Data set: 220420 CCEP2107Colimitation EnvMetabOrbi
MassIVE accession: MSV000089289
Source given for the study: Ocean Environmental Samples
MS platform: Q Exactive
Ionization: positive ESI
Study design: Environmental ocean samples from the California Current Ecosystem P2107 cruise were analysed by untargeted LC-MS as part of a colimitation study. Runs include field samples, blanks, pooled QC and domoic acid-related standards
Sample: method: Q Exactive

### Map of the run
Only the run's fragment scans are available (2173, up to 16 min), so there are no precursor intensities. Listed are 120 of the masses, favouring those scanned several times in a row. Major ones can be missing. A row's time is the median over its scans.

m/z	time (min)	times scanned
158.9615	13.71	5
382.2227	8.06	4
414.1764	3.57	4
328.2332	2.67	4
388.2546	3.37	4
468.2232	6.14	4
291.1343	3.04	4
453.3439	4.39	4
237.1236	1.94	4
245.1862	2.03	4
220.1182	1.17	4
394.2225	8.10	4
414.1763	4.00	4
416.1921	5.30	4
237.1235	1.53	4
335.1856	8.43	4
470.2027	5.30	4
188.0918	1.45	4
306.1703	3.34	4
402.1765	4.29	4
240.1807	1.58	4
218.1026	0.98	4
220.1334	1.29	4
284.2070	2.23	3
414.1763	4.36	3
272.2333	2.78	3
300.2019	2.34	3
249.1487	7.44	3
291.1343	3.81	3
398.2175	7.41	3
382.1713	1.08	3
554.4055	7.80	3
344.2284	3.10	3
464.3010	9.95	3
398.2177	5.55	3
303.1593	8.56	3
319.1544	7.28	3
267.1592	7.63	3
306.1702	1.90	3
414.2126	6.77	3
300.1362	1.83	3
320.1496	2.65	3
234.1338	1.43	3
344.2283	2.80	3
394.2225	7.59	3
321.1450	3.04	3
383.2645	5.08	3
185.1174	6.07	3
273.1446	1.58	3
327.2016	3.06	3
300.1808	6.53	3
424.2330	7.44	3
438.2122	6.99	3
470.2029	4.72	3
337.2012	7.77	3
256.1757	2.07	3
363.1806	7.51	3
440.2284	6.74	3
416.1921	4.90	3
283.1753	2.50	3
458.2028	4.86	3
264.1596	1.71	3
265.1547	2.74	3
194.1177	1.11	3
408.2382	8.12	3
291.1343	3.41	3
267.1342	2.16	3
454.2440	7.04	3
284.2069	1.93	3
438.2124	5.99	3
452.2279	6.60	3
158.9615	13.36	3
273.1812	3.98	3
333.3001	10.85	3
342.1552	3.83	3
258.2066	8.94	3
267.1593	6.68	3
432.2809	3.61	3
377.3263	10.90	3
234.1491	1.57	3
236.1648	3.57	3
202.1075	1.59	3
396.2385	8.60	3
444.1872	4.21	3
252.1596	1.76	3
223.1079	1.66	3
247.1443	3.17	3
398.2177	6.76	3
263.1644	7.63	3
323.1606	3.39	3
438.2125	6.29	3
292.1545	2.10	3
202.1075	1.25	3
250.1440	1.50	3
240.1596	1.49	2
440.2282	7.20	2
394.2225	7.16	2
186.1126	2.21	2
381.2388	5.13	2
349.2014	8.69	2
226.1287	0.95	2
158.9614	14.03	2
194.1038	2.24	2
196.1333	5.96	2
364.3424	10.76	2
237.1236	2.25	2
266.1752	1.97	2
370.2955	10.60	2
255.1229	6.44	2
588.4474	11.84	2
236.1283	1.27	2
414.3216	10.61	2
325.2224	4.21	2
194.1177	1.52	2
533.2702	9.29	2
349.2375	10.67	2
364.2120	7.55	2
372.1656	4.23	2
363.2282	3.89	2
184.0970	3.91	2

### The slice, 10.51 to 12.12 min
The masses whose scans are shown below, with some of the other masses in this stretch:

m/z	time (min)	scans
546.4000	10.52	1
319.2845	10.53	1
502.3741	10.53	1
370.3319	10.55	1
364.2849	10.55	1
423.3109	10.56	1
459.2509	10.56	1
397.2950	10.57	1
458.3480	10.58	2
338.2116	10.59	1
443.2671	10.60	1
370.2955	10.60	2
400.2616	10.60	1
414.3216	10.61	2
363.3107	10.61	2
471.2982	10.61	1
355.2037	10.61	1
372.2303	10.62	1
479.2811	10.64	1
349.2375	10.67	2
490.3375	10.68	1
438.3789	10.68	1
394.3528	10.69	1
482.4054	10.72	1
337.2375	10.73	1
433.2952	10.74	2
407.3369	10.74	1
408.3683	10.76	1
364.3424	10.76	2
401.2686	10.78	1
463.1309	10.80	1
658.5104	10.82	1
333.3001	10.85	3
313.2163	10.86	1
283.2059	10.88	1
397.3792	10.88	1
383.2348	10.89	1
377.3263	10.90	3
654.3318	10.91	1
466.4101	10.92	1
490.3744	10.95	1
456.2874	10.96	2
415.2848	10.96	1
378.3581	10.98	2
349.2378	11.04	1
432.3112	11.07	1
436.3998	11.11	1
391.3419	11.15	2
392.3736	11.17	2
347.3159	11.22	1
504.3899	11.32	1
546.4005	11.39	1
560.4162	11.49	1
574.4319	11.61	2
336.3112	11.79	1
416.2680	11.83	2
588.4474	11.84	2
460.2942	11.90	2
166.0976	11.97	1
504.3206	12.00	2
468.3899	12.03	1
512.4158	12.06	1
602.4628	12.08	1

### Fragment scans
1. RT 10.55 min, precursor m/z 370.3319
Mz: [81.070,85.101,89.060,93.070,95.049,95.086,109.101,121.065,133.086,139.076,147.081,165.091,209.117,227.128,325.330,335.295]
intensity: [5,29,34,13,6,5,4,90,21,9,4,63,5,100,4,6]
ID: Tentative composition C22H44NO3+. (p = 0.69).
Annotated peaks:
- 81.070: C6H9+
- 85.101: C6H13+
- 93.070: C7H9+
- 95.049: C6H7O+
- 95.086: C7H11+
- 121.065: C8H9O+
- 139.076: C8H11O2+
- 147.081: C10H11O+
- 165.091: C10H13O2+
- 335.295: C22H39O2+

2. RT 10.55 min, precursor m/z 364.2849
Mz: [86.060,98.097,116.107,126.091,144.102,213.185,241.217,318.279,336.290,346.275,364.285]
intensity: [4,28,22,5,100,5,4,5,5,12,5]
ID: The ion is C22H38NO3+. (p = 0.99).
Annotated peaks:
- 86.060: C4H8NO+
- 98.097: C6H12N+
- 116.107: C6H14NO+
- 126.091: C7H12NO+
- 144.102: C7H14NO2+
- 213.185: C13H25O2+
- 241.217: C15H29O2+
- 318.279: C21H36NO+
- 336.290: C21H38NO2+
- 346.275: C22H36NO2+
- 364.285: C22H38NO3+ (precursor)

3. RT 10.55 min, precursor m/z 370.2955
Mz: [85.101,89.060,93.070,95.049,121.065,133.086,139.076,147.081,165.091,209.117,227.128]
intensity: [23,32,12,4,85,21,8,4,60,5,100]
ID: Ion C21H40NO4+, likely [M+NH4]+ of C21H36O4; structure open. (p = 0.99). Class: Phenol ethers.
Annotated peaks:
- 85.101: C6H13+
- 93.070: C7H9+
- 95.049: C6H7O+
- 121.065: C8H9O+
- 139.076: C8H11O2+
- 147.081: C10H11O+
- 165.091: C10H13O2+
- 227.128: C12H19O4+
Chance of each structure for C21H36O4 [M+NH4]+:
- CCCCCCC(C)(C)c1ccc(OCCOCCOCCO)cc1 0.29
- not listed 0.71

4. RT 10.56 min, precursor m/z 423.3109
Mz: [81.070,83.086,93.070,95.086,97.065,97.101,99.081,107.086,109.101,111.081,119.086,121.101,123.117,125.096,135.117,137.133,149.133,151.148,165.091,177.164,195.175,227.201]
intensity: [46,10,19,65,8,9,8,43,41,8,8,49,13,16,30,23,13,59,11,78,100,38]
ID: The ion is C25H43O5+. (p = 0.99).
Annotated peaks:
- 81.070: C6H9+
- 83.086: C6H11+
- 93.070: C7H9+
- 95.086: C7H11+
- 97.065: C6H9O+
- 97.101: C7H13+
- 99.081: C6H11O+
- 107.086: C8H11+
- 109.101: C8H13+
- 111.081: C7H11O+
- 119.086: C9H11+
- 121.101: C9H13+
- 123.117: C9H15+
- 125.096: C8H13O+
- 135.117: C10H15+
- 137.133: C10H17+
- 149.133: C11H17+
- 151.148: C11H19+
- 165.091: C10H13O2+
- 177.164: C13H21+
- 195.175: C13H23O+
- 227.201: C14H27O2+

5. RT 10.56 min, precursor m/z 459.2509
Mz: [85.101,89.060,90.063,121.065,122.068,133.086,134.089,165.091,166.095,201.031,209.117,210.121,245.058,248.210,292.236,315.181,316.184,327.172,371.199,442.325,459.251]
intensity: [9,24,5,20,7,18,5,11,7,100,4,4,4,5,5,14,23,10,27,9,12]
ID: The ion is C25H40KO5+. Another ion of the same compound would help confirm this. (p = 0.90).
Annotated peaks:
- 85.101: C6H13+
- 121.065: C8H9O+
- 165.091: C10H13O2+
- 201.031: C10H10KO2+
- 209.117: C12H17O3+
- 327.172: C19H28KO2+
- 371.199: C21H32KO3+
- 459.251: C25H40KO5+ (precursor)

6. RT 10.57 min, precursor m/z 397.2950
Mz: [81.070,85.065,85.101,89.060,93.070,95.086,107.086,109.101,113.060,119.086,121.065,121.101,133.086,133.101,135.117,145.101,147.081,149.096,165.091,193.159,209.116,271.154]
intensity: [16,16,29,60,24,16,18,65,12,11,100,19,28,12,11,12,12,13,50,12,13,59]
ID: Ion C23H41O5+, likely [M+H]+ of C23H40O5; structure open. (p = 0.87).
Annotated peaks:
- 81.070: C6H9+
- 85.065: C5H9O+
- 85.101: C6H13+
- 93.070: C7H9+
- 95.086: C7H11+
- 107.086: C8H11+
- 109.101: C8H13+
- 113.060: C6H9O2+
- 119.086: C9H11+
- 121.065: C8H9O+
- 121.101: C9H13+
- 133.101: C10H13+
- 135.117: C10H15+
- 145.101: C11H13+
- 147.081: C10H11O+
- 149.096: C10H13O+
- 165.091: C10H13O2+
- 193.159: C13H21O+
- 271.154: C14H23O5+
Chance of each structure for C23H40O5 [M+H]+:
- nonoxynol 4, CCCCCCCCCc1ccc(OCCOCCOCCOCCO)cc1 0.22
- not listed 0.78

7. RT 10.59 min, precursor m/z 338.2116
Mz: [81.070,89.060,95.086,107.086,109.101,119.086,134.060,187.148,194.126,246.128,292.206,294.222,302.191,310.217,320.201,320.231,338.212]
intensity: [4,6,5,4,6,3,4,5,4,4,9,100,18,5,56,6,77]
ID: The ion is C22H28NO2+. (p = 1.00).
Annotated peaks:
- 95.086: C7H11+
- 109.101: C8H13+
- 187.148: C14H19+
- 292.206: C21H26N+
- 294.222: C21H28N+
- 302.191: C22H24N+
- 310.217: C21H28NO+
- 320.201: C22H26NO+
- 338.212: C22H28NO2+ (precursor)

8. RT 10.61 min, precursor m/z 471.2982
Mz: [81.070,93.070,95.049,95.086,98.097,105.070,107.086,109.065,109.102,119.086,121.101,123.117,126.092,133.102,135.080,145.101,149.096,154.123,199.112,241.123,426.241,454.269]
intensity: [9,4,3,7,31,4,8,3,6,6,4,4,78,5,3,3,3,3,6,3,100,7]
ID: Ion C23H40FN4O5+; neutral C23H39FN4O5, RDBE 6; structure open.
Annotated peaks:
- 81.070: C6H9+
- 95.086: C7H11+
- 98.097: C6H12N+
- 109.102: C8H13+
- 119.086: C9H11+
- 121.101: C9H13+
- 123.117: C9H15+
- 126.092: C7H12NO+
- 199.112: C14H15O+
- 426.241: C21H33FN3O5+

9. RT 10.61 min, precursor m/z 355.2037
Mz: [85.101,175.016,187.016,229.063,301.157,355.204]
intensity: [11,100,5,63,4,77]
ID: Ion C19H32O4P+, likely [M+H]+ of C19H31O4P; structure open. (p = 0.93). Class: Organic phosphoric acids and derivatives.
Annotated peaks:
- 85.101: C6H13+
- 175.016: C6H8O4P+
- 187.016: C7H8O4P+
- 229.063: C10H14O4P+
- 301.157: C15H26O4P+
- 355.204: C19H32O4P+ (precursor)

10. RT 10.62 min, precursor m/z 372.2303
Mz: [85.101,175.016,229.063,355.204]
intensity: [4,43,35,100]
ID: Comes out with scan 9, and together they fit one molecule, C19H31O4P, as [M+H]+ there and [M+NH4]+ here. The ion is then C19H35NO4P+.
Annotated peaks:
- 85.101: C6H13+
- 175.016: C6H8O4P+
- 229.063: C10H14O4P+
- 355.204: C19H32O4P+

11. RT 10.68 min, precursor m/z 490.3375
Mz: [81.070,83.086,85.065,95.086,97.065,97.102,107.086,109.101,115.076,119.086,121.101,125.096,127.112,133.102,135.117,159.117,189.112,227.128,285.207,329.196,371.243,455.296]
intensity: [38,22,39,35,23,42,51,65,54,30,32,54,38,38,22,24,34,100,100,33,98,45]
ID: Tentative composition C25H48NO8+. Another ion of the same compound would help confirm this. (p = 0.80).
Annotated peaks:
- 81.070: C6H9+
- 83.086: C6H11+
- 85.065: C5H9O+
- 95.086: C7H11+
- 97.065: C6H9O+
- 97.102: C7H13+
- 107.086: C8H11+
- 109.101: C8H13+
- 115.076: C6H11O2+
- 119.086: C9H11+
- 121.101: C9H13+
- 125.096: C8H13O+
- 127.112: C8H15O+
- 133.102: C10H13+
- 135.117: C10H15+
- 159.117: C12H15+
- 189.112: C9H17O4+
- 227.128: C12H19O4+
- 285.207: C16H29O4+
- 329.196: C17H29O6+
- 371.243: C20H35O6+

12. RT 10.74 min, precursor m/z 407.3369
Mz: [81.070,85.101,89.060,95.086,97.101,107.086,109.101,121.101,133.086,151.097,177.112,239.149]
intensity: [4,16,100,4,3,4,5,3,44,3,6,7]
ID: Tentative: Laureth-5 (C22H46O6, [M+H]+), C(COCCOCCOCCCCCCCCCCCC)OCCOCCO, or a close isomer. Chain, branch and double-bond positions are not determined. Class: Organic oxygen compounds / Organooxygen compounds.
Annotated peaks:
- 85.101: C6H13+
- 97.101: C7H13+
- 151.097: C6H15O4+
- 239.149: C10H23O6+

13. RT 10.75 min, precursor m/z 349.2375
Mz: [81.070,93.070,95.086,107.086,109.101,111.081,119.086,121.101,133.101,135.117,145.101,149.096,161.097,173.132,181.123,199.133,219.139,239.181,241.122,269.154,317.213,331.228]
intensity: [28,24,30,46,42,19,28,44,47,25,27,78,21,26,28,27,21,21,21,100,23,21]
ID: Ion C21H33O4+, likely [M+H]+ of C21H32O4; structure open. (p = 0.83).
Annotated peaks:
- 81.070: C6H9+
- 93.070: C7H9+
- 95.086: C7H11+
- 107.086: C8H11+
- 109.101: C8H13+
- 111.081: C7H11O+
- 119.086: C9H11+
- 121.101: C9H13+
- 133.101: C10H13+
- 135.117: C10H15+
- 145.101: C11H13+
- 149.096: C10H13O+
- 161.097: C11H13O+
- 173.132: C13H17+
- 181.123: C11H17O2+
- 199.133: C11H19O3+
- 219.139: C14H19O2+
- 269.154: C18H21O2+
- 331.228: C21H31O3+

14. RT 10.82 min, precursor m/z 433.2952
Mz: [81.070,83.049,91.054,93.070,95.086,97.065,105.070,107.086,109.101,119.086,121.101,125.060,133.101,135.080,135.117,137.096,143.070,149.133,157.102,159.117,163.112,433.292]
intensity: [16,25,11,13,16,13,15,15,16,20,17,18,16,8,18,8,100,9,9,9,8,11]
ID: The ion is C26H41O5+. (p = 1.00).
Annotated peaks:
- 81.070: C6H9+
- 83.049: C5H7O+
- 91.054: C7H7+
- 93.070: C7H9+
- 95.086: C7H11+
- 97.065: C6H9O+
- 105.070: C8H9+
- 107.086: C8H11+
- 109.101: C8H13+
- 119.086: C9H11+
- 121.101: C9H13+
- 125.060: C7H9O2+
- 133.101: C10H13+
- 135.080: C9H11O+
- 135.117: C10H15+
- 137.096: C9H13O+
- 143.070: C7H11O3+
- 149.133: C11H17+
- 157.102: C12H13+
- 159.117: C12H15+
- 163.112: C11H15O+
- 433.292: C26H41O5+ (precursor)

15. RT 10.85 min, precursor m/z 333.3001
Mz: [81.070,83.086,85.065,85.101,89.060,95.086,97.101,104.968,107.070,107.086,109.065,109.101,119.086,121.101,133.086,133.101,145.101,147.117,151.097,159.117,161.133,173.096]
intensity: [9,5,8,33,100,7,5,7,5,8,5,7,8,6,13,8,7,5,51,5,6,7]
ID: Ion C19H41O4+, likely [M+H]+ of C19H40O4; structure open. (p = 0.96). Class: Organooxygen compounds.
Annotated peaks:
- 81.070: C6H9+
- 83.086: C6H11+
- 85.065: C5H9O+
- 85.101: C6H13+
- 95.086: C7H11+
- 97.101: C7H13+
- 107.070: C4H11O3+
- 107.086: C8H11+
- 109.065: C7H9O+
- 109.101: C8H13+
- 119.086: C9H11+
- 121.101: C9H13+
- 133.101: C10H13+
- 147.117: C11H15+
- 151.097: C6H15O4+
- 161.133: C12H17+
Chance of each structure for C19H40O4 [M+H]+:
- 2-[2-(2-tridecoxyethoxy)ethoxy]ethanol, CCCCCCCCCCCCCOCCOCCOCCO 0.51
- not listed 0.49

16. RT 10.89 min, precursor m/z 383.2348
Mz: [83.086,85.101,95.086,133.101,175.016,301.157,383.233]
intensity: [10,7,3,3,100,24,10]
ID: Tentative formulas, best first: C21H36O4P+ 0.70; C22H36ClO3+ 0.08. The first would be C21H35O4P as [M+H]+. Assuming C21H36O4P+: fragment formulas: 301.157 C15H26O4P+, 175.016 C6H8O4P+, 85.101 C6H13+, 83.086 C6H11+. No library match.

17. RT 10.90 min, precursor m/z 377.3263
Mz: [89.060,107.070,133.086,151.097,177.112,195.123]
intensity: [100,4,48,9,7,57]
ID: Ion C21H45O5+, likely [M+H]+ of C21H44O5; structure open. (p = 0.97). Class: Organooxygen compounds.
Annotated peaks:
- 107.070: C4H11O3+
- 151.097: C6H15O4+
- 195.123: C8H19O5+
Chance of each structure for C21H44O5 [M+H]+:
- 2-[2-[2-(2-tridecoxyethoxy)ethoxy]ethoxy]ethanol, CCCCCCCCCCCCCOCCOCCOCCOCCO 0.46
- 2-[2-[2-[2-(11-methyldodecoxy)ethoxy]ethoxy]ethoxy]ethanol, CC(C)CCCCCCCCCCOCCOCCOCCOCCO 0.03
- not listed 0.51

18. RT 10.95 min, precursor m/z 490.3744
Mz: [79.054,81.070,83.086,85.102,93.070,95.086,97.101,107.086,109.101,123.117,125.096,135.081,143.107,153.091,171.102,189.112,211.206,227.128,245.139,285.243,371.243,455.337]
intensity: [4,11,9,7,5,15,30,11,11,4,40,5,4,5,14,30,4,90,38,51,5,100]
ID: Tentative composition C26H52NO7+.
Annotated peaks:
- 81.070: C6H9+
- 83.086: C6H11+
- 85.102: C6H13+
- 93.070: C7H9+
- 95.086: C7H11+
- 97.101: C7H13+
- 107.086: C8H11+
- 109.101: C8H13+
- 123.117: C9H15+
- 125.096: C8H13O+
- 135.081: C9H11O+
- 153.091: C9H13O2+
- 171.102: C9H15O3+
- 189.112: C9H17O4+
- 211.206: C14H27O+
- 227.128: C12H19O4+
- 245.139: C12H21O5+
- 285.243: C17H33O3+
- 455.337: C26H47O6+

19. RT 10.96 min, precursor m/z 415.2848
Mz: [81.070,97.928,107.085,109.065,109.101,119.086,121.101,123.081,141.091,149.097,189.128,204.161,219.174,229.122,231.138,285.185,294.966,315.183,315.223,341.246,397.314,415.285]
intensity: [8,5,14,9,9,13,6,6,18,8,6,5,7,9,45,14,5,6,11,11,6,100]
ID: Ion C26H39O4+, likely [M+H]+ of C26H38O4; structure open. (p = 0.86).
Annotated peaks:
- 81.070: C6H9+
- 107.085: C8H11+
- 109.065: C7H9O+
- 109.101: C8H13+
- 119.086: C9H11+
- 121.101: C9H13+
- 123.081: C8H11O+
- 141.091: C8H13O2+
- 149.097: C10H13O+
- 189.128: C13H17O+
- 219.174: C15H23O+
- 229.122: C15H17O2+
- 231.138: C15H19O2+
- 285.185: C19H25O2+
- 415.285: C26H39O4+ (precursor)

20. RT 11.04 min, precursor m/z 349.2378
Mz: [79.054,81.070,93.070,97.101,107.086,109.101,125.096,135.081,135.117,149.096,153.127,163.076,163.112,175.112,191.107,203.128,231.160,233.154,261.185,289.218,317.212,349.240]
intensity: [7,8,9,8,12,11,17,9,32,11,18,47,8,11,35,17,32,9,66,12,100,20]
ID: Ion C21H33O4+, likely [M+H]+ of C21H32O4; structure open. (p = 0.90).
Annotated peaks:
- 79.054: C6H7+
- 81.070: C6H9+
- 93.070: C7H9+
- 97.101: C7H13+
- 107.086: C8H11+
- 109.101: C8H13+
- 125.096: C8H13O+
- 135.081: C9H11O+
- 135.117: C10H15+
- 149.096: C10H13O+
- 153.127: C10H17O+
- 163.076: C10H11O2+
- 163.112: C11H15O+
- 175.112: C12H15O+
- 191.107: C12H15O2+
- 203.128: C10H19O4+
- 231.160: C12H23O4+
- 233.154: C15H21O2+
- 261.185: C17H25O2+
- 317.212: C20H29O3+
- 349.240: C21H33O4+ (precursor)

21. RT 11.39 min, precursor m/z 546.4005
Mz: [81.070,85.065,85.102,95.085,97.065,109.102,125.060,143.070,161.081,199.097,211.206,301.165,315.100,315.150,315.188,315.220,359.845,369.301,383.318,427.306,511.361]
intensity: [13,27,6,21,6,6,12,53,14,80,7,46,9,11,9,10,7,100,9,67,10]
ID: Tentative composition C29H56NO8+.
Annotated peaks:
- 81.070: C6H9+
- 85.065: C5H9O+
- 85.102: C6H13+
- 95.085: C7H11+
- 97.065: C6H9O+
- 109.102: C8H13+
- 125.060: C7H9O2+
- 143.070: C7H11O3+
- 161.081: C7H13O4+
- 199.097: C10H15O4+
- 211.206: C14H27O+
- 301.165: C15H25O6+
- 369.301: C22H41O4+
- 427.306: C24H43O6+

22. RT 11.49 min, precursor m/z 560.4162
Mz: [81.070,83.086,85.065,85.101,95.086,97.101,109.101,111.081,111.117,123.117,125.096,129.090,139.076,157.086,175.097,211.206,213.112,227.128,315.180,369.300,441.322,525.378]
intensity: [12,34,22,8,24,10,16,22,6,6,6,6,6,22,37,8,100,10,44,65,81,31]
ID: Tentative composition C30H58NO8+.
Annotated peaks:
- 81.070: C6H9+
- 83.086: C6H11+
- 85.065: C5H9O+
- 85.101: C6H13+
- 95.086: C7H11+
- 97.101: C7H13+
- 109.101: C8H13+
- 111.081: C7H11O+
- 111.117: C8H15+
- 123.117: C9H15+
- 125.096: C8H13O+
- 129.090: C7H13O2+
- 139.076: C8H11O2+
- 157.086: C8H13O3+
- 175.097: C8H15O4+
- 211.206: C14H27O+
- 213.112: C11H17O4+
- 227.128: C12H19O4+
- 369.300: C22H41O4+
- 441.322: C25H45O6+

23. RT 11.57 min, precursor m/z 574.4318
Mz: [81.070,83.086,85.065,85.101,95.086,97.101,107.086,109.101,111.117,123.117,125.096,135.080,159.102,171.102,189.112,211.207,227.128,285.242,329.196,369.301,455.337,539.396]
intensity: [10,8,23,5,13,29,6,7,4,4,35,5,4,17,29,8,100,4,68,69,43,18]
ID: Tentative composition C31H60NO8+.
Annotated peaks:
- 81.070: C6H9+
- 83.086: C6H11+
- 85.065: C5H9O+
- 85.101: C6H13+
- 95.086: C7H11+
- 97.101: C7H13+
- 107.086: C8H11+
- 109.101: C8H13+
- 123.117: C9H15+
- 125.096: C8H13O+
- 135.080: C9H11O+
- 171.102: C9H15O3+
- 189.112: C9H17O4+
- 211.207: C14H27O+
- 227.128: C12H19O4+
- 285.242: C17H33O3+
- 329.196: C17H29O6+
- 369.301: C22H41O4+
- 455.337: C26H47O6+
- 539.396: C31H55O7+

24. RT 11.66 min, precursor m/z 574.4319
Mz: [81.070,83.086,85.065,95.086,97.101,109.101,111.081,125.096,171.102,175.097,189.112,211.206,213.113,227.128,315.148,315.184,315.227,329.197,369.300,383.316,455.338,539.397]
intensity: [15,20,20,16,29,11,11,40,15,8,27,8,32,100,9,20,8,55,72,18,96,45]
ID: The ion is C31H60NO8+. (p = 1.00). Class: Glycerolipids.
Annotated peaks:
- 81.070: C6H9+
- 83.086: C6H11+
- 85.065: C5H9O+
- 95.086: C7H11+
- 97.101: C7H13+
- 109.101: C8H13+
- 111.081: C7H11O+
- 125.096: C8H13O+
- 171.102: C9H15O3+
- 175.097: C8H15O4+
- 189.112: C9H17O4+
- 211.206: C14H27O+
- 213.113: C11H17O4+
- 227.128: C12H19O4+
- 315.184: C19H25NO3+•
- 329.197: C17H29O6+
- 369.300: C22H41O4+
- 383.316: C23H43O4+
- 455.338: C26H47O6+

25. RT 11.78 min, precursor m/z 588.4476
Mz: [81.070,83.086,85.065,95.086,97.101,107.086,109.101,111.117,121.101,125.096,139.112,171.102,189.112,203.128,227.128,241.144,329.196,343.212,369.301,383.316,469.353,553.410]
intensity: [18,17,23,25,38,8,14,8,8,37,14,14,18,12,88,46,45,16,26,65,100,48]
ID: Tentative composition C32H62NO8+.
Annotated peaks:
- 81.070: C6H9+
- 83.086: C6H11+
- 85.065: C5H9O+
- 95.086: C7H11+
- 97.101: C7H13+
- 107.086: C8H11+
- 109.101: C8H13+
- 111.117: C8H15+
- 121.101: C9H13+
- 125.096: C8H13O+
- 139.112: C9H15O+
- 171.102: C9H15O3+
- 189.112: C9H17O4+
- 203.128: C10H19O4+
- 227.128: C12H19O4+
- 241.144: C13H21O4+
- 329.196: C17H29O6+
- 343.212: C18H31O6+
- 369.301: C22H41O4+
- 383.316: C23H43O4+
- 469.353: C27H49O6+
- 553.410: C32H57O7+

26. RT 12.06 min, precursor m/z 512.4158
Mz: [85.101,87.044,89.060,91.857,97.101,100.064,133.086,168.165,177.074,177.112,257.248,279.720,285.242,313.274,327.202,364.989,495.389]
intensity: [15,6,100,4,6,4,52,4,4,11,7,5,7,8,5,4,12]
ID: Tentatively Dodecylheptaglycol, CCCCCCCCCCCCOCCOCCOCCOCCOCCOCCOCCO or a related isomer (C26H54O8, [M+NH4]+). (p = 0.68). Class: Organooxygen compounds.
Annotated peaks:
- 85.101: C6H13+
- 87.044: C4H7O2+
- 89.060: C4H9O2+
- 97.101: C7H13+
- 133.086: C6H13O3+
- 177.112: C8H17O4+
- 257.248: C16H33O2+
- 327.202: C14H31O8+
- 495.389: C26H55O8+

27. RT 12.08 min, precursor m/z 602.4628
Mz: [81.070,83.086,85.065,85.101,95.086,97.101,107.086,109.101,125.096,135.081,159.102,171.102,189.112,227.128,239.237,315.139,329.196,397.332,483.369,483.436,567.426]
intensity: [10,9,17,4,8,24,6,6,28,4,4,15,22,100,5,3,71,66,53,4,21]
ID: Tentative composition C33H64NO8+.
Annotated peaks:
- 81.070: C6H9+
- 83.086: C6H11+
- 85.065: C5H9O+
- 95.086: C7H11+
- 97.101: C7H13+
- 107.086: C8H11+
- 109.101: C8H13+
- 125.096: C8H13O+
- 171.102: C9H15O3+
- 189.112: C9H17O4+
- 227.128: C12H19O4+
- 239.237: C16H31O+
- 329.196: C17H29O6+
- 397.332: C24H45O4+
- 483.369: C28H51O6+
- 567.426: C33H59O7+

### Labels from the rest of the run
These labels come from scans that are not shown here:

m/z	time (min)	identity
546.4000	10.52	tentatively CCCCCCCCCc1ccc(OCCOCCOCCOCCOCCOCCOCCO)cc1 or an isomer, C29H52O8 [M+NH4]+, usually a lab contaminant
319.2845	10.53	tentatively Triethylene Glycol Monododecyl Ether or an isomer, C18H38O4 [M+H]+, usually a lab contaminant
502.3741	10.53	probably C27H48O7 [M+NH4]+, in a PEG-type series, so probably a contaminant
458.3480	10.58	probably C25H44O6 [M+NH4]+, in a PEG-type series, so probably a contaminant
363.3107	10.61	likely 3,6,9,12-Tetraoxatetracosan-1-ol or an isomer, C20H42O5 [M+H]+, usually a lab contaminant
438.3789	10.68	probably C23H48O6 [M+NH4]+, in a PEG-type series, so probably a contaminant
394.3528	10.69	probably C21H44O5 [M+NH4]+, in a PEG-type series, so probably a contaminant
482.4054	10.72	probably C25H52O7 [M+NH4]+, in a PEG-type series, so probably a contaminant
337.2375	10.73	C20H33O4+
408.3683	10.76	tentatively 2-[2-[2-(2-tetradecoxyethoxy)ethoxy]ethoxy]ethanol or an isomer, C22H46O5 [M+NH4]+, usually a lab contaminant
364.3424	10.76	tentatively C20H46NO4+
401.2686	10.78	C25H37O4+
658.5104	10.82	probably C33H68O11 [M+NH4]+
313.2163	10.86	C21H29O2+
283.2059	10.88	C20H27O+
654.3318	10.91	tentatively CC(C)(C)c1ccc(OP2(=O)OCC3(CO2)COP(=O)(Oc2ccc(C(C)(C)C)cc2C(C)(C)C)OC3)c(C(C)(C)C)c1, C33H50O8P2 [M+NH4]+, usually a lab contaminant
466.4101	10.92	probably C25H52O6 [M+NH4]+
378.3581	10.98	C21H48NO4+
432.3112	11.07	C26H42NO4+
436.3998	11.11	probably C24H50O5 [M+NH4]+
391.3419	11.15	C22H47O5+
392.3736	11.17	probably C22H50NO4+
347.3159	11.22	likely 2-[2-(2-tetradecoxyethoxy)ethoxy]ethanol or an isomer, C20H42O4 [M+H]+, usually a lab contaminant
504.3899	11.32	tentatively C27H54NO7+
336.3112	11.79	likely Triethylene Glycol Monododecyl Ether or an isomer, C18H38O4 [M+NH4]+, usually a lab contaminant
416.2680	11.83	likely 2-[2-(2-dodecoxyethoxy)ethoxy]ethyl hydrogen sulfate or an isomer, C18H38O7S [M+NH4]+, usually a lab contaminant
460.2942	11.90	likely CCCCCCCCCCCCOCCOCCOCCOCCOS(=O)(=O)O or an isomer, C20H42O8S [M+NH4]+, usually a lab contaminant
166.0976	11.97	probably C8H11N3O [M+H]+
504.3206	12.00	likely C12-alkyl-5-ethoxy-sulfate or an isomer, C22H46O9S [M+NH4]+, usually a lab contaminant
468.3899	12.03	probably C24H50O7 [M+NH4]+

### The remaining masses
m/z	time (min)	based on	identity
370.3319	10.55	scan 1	tentatively C22H44NO3+
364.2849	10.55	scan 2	C22H38NO3+
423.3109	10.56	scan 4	C25H43O5+
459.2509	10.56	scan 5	probably C25H40KO5+
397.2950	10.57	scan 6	probably C23H40O5 [M+H]+
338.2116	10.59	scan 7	C22H28NO2+
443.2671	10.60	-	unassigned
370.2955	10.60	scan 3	probably C21H36O4 [M+NH4]+, in a PEG-type series, so probably a contaminant
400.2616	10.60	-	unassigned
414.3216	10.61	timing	probably [M+NH4]+ of the molecule that gives 397.2950 (C23H40O5)
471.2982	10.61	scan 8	C23H40FN4O5+
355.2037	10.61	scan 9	probably C19H31O4P [M+H]+
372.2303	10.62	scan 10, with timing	probably [M+NH4]+ of the molecule that gives 355.2037 (C19H31O4P)
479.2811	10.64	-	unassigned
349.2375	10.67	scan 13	probably C21H32O4 [M+H]+
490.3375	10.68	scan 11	tentatively C25H48NO8+
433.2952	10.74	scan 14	C26H41O5+
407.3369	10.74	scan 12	tentatively Laureth-5 or an isomer, C22H46O6 [M+H]+, usually a lab contaminant
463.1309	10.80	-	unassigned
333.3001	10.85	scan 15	probably C19H40O4 [M+H]+
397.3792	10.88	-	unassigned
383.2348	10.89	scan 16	unassigned
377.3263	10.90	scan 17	probably C21H44O5 [M+H]+
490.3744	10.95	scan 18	tentatively C26H52NO7+
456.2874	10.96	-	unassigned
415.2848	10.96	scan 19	probably C26H38O4 [M+H]+
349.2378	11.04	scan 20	probably C21H32O4 [M+H]+
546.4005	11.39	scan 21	tentatively C29H56NO8+
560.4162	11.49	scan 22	tentatively C30H58NO8+
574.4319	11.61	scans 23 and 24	tentatively C31H60NO8+
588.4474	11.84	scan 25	tentatively C32H62NO8+
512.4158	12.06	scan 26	tentatively Dodecylheptaglycol or an isomer, C26H54O8 [M+NH4]+, usually a lab contaminant
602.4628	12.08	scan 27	tentatively C33H64NO8+

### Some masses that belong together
- At 10.57 min, 2 masses probably come from one molecule, C23H40O5: 397.2950 [M+H]+ and 414.3216 [M+NH4]+.
- At 10.61 min, 2 masses probably come from one molecule, C19H31O4P: 355.2037 [M+H]+ and 372.2303 [M+NH4]+.